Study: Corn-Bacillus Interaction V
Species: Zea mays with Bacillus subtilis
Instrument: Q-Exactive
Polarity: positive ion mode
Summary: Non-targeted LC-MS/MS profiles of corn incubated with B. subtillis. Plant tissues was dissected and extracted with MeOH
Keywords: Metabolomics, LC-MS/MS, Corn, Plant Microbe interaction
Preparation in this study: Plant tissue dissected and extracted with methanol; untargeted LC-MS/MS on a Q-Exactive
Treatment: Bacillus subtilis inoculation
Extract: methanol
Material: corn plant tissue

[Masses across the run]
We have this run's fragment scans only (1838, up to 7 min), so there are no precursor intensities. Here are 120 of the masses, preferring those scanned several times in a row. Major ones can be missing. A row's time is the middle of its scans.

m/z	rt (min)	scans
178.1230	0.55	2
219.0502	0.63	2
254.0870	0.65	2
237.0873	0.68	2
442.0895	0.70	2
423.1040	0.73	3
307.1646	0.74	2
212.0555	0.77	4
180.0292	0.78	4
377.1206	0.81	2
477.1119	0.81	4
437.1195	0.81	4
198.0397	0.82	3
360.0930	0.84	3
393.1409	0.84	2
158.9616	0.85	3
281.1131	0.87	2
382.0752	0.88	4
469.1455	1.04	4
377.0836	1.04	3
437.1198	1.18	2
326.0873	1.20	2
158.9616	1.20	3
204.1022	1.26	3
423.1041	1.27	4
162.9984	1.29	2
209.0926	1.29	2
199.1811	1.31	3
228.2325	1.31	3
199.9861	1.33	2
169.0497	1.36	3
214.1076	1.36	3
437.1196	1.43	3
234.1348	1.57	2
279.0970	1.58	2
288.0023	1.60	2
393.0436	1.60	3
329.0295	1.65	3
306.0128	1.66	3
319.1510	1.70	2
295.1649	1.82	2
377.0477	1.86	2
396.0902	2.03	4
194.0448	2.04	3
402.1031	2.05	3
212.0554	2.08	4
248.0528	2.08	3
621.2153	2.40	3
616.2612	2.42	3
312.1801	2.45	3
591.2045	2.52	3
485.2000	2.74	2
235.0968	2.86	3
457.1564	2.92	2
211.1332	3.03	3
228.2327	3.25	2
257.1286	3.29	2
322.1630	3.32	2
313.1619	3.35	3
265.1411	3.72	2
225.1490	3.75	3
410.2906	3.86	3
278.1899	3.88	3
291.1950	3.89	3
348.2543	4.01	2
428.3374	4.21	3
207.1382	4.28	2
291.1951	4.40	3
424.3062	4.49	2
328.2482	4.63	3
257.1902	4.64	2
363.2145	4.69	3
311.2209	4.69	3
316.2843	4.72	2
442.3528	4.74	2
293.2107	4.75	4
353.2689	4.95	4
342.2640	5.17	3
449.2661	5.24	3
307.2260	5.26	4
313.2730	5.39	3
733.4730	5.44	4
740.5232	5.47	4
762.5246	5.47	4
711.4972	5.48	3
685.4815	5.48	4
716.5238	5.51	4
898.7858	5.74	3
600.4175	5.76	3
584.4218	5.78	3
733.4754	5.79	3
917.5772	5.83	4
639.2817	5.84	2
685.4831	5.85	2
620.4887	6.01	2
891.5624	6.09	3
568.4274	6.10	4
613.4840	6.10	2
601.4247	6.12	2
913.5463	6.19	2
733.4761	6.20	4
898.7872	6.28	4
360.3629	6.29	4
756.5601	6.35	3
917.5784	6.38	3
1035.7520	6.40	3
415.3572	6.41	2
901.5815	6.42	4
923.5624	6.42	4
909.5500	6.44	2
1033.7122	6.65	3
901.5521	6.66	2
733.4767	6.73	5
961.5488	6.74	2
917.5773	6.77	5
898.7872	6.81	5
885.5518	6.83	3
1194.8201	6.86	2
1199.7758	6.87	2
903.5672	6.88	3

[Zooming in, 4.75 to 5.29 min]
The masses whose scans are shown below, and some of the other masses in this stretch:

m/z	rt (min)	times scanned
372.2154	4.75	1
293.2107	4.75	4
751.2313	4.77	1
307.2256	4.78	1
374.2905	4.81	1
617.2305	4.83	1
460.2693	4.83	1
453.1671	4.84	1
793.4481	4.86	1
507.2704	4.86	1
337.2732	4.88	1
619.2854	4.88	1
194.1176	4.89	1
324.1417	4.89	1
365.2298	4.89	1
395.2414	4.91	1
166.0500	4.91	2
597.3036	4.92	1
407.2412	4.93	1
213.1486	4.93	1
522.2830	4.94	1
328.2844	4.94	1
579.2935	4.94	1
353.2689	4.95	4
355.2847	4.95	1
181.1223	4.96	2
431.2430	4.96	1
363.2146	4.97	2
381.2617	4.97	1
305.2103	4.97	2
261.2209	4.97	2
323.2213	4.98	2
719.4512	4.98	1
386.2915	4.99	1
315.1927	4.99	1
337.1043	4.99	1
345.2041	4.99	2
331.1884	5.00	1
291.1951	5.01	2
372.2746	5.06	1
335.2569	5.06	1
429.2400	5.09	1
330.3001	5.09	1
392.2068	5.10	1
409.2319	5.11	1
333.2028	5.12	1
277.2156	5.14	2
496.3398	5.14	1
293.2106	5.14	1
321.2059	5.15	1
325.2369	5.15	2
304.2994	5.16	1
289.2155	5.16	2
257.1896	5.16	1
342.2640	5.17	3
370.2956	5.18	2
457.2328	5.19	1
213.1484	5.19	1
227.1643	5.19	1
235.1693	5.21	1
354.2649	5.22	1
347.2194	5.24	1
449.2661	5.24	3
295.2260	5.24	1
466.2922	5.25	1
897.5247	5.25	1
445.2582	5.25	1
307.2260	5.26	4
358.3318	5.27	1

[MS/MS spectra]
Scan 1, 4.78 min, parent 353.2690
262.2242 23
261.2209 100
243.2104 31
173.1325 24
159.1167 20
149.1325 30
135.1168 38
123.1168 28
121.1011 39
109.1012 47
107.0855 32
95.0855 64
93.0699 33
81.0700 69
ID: Composition C21H37O4+; not identified further. (p = 1.00)

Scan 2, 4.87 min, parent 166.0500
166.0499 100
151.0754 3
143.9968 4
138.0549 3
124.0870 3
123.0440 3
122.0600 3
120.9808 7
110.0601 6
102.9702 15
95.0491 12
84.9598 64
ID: Reads as calcium adduct ion (CaC2H12N3O3+). (p = 0.59)

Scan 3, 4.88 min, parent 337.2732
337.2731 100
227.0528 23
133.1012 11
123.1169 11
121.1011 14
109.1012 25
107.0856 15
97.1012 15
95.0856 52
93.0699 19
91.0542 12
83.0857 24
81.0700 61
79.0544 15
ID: Tentatively the lipid MG 18:2 (C21H38O4, [M+H-H2O]+). (p = 0.58)

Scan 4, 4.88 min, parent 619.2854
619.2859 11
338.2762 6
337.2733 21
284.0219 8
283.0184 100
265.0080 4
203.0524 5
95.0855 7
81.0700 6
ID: Lipid LPI 18:2 (C27H49O12P, [M+Na]+); chains and positions are not fixed. (p = 0.92)

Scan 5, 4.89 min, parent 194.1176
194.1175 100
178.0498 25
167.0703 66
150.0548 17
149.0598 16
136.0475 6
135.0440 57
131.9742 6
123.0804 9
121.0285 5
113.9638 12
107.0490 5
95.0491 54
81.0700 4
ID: Composition C11H16NO2+; not identified further. (p = 0.97)

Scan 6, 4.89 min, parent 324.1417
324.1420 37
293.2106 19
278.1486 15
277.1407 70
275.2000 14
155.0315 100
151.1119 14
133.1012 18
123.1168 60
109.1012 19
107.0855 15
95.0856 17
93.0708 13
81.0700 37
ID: Ion C14H23NNaO6+, likely [M+Na]+ of C14H23NO6; structure open. (p = 0.79)

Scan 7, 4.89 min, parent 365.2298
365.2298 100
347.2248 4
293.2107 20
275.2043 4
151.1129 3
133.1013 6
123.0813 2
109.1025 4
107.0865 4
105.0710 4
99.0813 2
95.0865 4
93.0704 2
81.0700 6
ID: Ion C19H34NaO5+, likely [M+Na]+ of C19H34O5; structure open. This ion alone may not settle the call. (p = 0.84)

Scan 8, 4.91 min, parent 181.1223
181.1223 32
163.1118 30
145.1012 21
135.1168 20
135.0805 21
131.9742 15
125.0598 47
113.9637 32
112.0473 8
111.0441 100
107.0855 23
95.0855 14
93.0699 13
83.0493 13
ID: Ion C11H17O2+, likely [M+H]+ of C11H16O2; structure open. (p = 0.75)

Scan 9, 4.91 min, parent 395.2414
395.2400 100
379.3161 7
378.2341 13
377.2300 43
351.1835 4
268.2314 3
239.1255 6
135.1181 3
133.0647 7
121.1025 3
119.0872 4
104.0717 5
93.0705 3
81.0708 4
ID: Ion C20H36NaO6+, likely [M+Na]+ of C20H36O6; structure open. (p = 0.77)

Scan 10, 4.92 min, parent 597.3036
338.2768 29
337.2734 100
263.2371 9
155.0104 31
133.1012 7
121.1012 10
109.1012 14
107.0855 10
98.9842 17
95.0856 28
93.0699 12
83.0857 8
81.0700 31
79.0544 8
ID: Appears at about the same time as scan 4, and together they fit one molecule, C27H49O12P, as [M+Na]+ there and [M+H]+ here. Tentatively the lipid LPI 18:2 (C27H49O12P, [M+H]+). (p = 0.64)

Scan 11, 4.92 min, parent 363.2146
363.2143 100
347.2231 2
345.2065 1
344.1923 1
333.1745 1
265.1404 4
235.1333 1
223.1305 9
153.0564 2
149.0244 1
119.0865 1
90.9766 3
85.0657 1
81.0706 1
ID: Ion C19H32NaO5+, likely [M+Na]+ of C19H32O5; structure open. (p = 0.90)

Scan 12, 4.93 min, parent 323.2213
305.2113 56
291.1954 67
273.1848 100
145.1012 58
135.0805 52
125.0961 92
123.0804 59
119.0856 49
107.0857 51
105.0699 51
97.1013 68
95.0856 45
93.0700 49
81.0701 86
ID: Composition C19H31O4+; not identified further. (p = 1.00)

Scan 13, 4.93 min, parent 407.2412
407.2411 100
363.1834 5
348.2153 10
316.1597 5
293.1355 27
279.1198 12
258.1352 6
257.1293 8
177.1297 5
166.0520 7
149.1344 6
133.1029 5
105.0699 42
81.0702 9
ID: Ion formula probably C21H36NaO6+. (p = 0.57).
Structure candidates for C21H36O6 [M+Na]+, most likely first: CC1=CCCC(C)(OC2OC(CO)C(O)C(O)C2O)C=CC(C(C)C)CC1, p=0.14 | not listed, p=0.86

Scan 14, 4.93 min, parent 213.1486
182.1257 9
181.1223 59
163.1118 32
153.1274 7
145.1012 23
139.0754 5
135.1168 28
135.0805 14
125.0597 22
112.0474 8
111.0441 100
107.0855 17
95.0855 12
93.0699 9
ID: Composition C12H21O3+; not identified further. (p = 1.00)

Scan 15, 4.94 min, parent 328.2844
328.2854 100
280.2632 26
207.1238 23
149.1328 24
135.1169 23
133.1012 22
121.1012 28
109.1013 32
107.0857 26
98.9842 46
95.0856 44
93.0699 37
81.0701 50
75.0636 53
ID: Composition C19H38NO3+; not identified further. A better scan would help confirm this. (p = 0.97)

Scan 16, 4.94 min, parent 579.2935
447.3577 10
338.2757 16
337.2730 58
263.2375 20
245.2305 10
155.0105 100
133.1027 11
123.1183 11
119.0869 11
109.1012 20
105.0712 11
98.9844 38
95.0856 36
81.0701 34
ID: Ion formula probably C27H48O11P+. (p = 0.81)

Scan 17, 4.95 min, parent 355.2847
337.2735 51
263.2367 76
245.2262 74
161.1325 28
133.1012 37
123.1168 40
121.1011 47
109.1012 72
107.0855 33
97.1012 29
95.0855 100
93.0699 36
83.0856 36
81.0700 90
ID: Elutes with scan 3, and together they fit one molecule, C21H38O4, as [M+H-H2O]+ there and [M+H]+ here. The ion is then C21H39O4+.

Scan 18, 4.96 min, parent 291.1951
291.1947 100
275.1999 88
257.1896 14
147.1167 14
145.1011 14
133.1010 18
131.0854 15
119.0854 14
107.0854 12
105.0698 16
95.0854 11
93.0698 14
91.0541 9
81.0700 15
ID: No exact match. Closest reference: 8-[3-oxo-2-[(E)-pent-2-enyl]cyclopenten-1-yl]octanoic acid, CCC=CCC1=C(CCCCCCCC(=O)O)CCC1=O ([M+H]+ 293.2111), shifted by -2.0157 (-H2). So [M+H]+ of C18H26O3. Likely change: two fewer hydrogens (one more ring or double bond). Treat the relationship as a lead only.

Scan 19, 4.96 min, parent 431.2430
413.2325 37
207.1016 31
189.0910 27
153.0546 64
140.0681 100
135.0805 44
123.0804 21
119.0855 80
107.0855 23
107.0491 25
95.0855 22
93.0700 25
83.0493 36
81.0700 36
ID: Ion C25H35O6+, likely [M+H]+ of C25H34O6; structure open. (p = 0.91)

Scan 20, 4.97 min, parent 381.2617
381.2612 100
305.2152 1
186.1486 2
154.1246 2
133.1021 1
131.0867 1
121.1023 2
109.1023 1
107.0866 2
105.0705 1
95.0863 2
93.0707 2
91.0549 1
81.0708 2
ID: Ion formula probably C20H38NaO5+. This ion alone may not settle the call.

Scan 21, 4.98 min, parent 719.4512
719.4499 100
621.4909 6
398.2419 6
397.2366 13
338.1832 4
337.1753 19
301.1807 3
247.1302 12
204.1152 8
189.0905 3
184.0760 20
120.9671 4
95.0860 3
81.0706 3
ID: Small ions: 95.0860 C7H11+, 81.0706 C6H9+.

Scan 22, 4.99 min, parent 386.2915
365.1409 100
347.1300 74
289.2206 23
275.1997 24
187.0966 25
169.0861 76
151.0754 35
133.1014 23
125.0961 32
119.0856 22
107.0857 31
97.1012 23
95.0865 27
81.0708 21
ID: Ion formula probably C21H40NO5+. A better scan would help confirm this. (p = 0.83)

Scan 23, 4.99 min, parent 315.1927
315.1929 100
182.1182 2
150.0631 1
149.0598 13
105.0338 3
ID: Tentatively 2-nonoxyethyl benzoate, CCCCCCCCCOCCOC(=O)c1ccccc1 (C18H28O3, [M+Na]+). (p = 0.68).
Structure candidates for C18H28O3 [M+Na]+, most likely first: 2-nonoxyethyl benzoate, CCCCCCCCCOCCOC(=O)c1ccccc1, p=0.68 | not listed, p=0.32

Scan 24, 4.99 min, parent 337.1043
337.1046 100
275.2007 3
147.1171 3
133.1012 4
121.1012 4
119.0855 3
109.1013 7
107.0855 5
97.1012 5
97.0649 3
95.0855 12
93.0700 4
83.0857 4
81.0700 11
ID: Ion C18H18NaO5+, likely [M+Na]+ of C18H18O5; structure open. (p = 0.72)

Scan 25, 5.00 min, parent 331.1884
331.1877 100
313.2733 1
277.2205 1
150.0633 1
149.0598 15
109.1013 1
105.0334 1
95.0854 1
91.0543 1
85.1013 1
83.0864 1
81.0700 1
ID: Tentatively 2-(2-heptoxyethoxy)ethyl benzoate, CCCCCCCOCCOCCOC(=O)c1ccccc1 (C18H28O4, [M+Na]+). (p = 0.64).
Structure candidates for C18H28O4 [M+Na]+, most likely first: 2-(2-heptoxyethoxy)ethyl benzoate, CCCCCCCOCCOCCOC(=O)c1ccccc1, p=0.64 | not listed, p=0.36

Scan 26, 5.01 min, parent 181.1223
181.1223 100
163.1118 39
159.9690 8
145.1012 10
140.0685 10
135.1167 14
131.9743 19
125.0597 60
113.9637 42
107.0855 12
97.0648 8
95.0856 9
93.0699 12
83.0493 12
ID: Ion C11H17O2+, likely [M+H]+ of C11H16O2; structure open. (p = 0.93)

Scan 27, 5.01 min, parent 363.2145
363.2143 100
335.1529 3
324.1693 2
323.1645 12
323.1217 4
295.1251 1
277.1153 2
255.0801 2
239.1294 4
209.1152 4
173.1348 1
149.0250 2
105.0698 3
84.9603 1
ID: Composition C19H32NaO5+; not identified further. A better scan would help confirm this.

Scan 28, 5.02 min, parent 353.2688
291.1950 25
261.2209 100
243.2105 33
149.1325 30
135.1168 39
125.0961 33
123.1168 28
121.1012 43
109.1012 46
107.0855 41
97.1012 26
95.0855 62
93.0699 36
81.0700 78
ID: Composition C21H37O4+; not identified further. (p = 1.00)

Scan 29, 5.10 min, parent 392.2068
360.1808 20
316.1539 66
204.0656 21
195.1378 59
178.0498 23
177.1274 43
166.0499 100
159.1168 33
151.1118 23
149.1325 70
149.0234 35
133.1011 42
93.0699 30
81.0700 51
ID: Ion C21H30NO6+, likely [M+H]+ of C21H29NO6; structure open. (p = 0.77)

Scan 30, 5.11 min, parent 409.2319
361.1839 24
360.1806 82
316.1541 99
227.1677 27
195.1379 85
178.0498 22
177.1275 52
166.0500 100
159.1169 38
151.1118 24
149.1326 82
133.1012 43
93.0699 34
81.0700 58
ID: Appears at about the same time as scan 29, and the two masses fit one molecule, C21H29NO6, as [M+H]+ there and [M+NH4]+ here. Without that clue: Candidate ion formulas, none certain: C21H33N2O6+ 0.10. Small ions: 159.1169 C12H15+, 149.1326 C11H17+, 133.1012 C10H13+, 93.0699 C7H9+, 81.0700 C6H9+.

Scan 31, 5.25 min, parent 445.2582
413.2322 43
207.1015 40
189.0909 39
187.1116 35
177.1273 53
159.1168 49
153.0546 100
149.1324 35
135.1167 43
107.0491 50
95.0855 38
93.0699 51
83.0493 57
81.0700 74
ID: Composition C26H37O6+; not identified further. (p = 0.94)

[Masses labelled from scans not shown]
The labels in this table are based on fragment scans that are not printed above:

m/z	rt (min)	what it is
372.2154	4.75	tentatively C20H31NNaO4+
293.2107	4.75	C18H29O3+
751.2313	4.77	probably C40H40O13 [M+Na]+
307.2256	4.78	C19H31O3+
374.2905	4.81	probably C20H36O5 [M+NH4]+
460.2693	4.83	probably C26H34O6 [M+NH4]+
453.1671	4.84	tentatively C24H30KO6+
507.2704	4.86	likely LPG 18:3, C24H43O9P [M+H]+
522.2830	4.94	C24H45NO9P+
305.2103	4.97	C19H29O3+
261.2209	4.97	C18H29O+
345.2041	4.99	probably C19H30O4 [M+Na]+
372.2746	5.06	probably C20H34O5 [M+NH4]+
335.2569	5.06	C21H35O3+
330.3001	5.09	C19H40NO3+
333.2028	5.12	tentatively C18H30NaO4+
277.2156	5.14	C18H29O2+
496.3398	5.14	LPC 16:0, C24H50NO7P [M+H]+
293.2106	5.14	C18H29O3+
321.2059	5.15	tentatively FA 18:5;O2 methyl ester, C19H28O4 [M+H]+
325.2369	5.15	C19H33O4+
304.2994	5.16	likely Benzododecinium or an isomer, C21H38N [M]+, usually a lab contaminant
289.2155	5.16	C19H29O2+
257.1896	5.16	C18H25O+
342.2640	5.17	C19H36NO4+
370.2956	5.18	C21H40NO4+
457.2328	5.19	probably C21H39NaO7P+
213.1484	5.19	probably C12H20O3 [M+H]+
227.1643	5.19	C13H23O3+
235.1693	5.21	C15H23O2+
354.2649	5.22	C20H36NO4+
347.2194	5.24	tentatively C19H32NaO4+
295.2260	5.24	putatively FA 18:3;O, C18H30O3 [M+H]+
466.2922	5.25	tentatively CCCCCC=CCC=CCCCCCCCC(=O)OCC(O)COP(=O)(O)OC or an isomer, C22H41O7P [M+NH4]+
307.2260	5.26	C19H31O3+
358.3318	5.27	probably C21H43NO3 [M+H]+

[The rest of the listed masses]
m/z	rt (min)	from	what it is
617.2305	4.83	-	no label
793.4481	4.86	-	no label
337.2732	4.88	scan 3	tentatively MG 18:2, C21H38O4 [M+H-H2O]+
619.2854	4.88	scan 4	LPI 18:2, C27H49O12P [M+Na]+
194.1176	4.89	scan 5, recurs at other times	C11H16NO2+ (perhaps background, or a peak's tail)
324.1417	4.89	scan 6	probably C14H23NO6 [M+Na]+
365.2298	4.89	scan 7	probably C19H34O5 [M+Na]+
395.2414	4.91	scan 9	probably C20H36O6 [M+Na]+
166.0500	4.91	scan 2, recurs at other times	probably a calcium adduct ion (perhaps background, or a peak's tail)
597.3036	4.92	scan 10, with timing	probably [M+H]+ of the molecule that gives 619.2854 (LPI 18:2)
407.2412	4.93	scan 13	tentatively C21H36NaO6+
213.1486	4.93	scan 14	C12H21O3+
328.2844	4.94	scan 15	probably C19H38NO3+
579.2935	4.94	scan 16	tentatively C27H48O11P+
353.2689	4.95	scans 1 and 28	C21H37O4+
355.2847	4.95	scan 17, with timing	probably [M+H]+ of the molecule that gives 337.2732 (tentatively MG 18:2)
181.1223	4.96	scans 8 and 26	probably C11H16O2 [M+H]+
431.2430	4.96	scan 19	probably C25H34O6 [M+H]+
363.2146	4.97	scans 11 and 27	probably C19H32O5 [M+Na]+
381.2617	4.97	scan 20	tentatively C20H38NaO5+
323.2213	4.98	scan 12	C19H31O4+
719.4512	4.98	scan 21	no label
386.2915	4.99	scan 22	tentatively C21H40NO5+
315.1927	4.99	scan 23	tentatively 2-nonoxyethyl benzoate, C18H28O3 [M+Na]+, usually a lab contaminant
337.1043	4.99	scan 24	probably C18H18O5 [M+Na]+
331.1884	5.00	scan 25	tentatively 2-(2-heptoxyethoxy)ethyl benzoate, C18H28O4 [M+Na]+, usually a lab contaminant
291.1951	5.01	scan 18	probably C18H26O3 [M+H]+
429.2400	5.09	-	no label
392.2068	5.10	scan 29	probably C21H29NO6 [M+H]+
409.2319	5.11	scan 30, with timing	probably [M+NH4]+ of the molecule that gives 392.2068 (C21H29NO6)
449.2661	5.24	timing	probably [M+H]+ of the molecule that gives 466.2922 (tentatively CCCCCC=CCC=CCCCCCCCC(=O)OCC(O)COP(=O)(O)OC or an isomer)
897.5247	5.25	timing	probably [2M+H]+ of the molecule that gives 466.2922 (tentatively CCCCCC=CCC=CCCCCCCCC(=O)OCC(O)COP(=O)(O)OC or an isomer)
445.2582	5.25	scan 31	C26H37O6+

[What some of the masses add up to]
- At 4.88 min, 2 masses probably come from one molecule, tentatively MG 18:2 (C21H38O4): 337.2732 [M+H-H2O]+ and 355.2847 [M+H]+.
- At 4.88 min, 2 masses probably come from one molecule, LPI 18:2 (C27H49O12P): 619.2854 [M+Na]+ and 597.3036 [M+H]+.
- At 5.10 min, 2 masses probably come from one molecule, C21H29NO6: 392.2068 [M+H]+ and 409.2319 [M+NH4]+.
- At 5.25 min, 3 masses probably come from one molecule, tentatively CCCCCC=CCC=CCCCCCCCC(=O)OCC(O)COP(=O)(O)OC or an isomer (C22H41O7P): 466.2922 [M+NH4]+, 449.2661 [M+H]+ and 897.5247 [2M+H]+.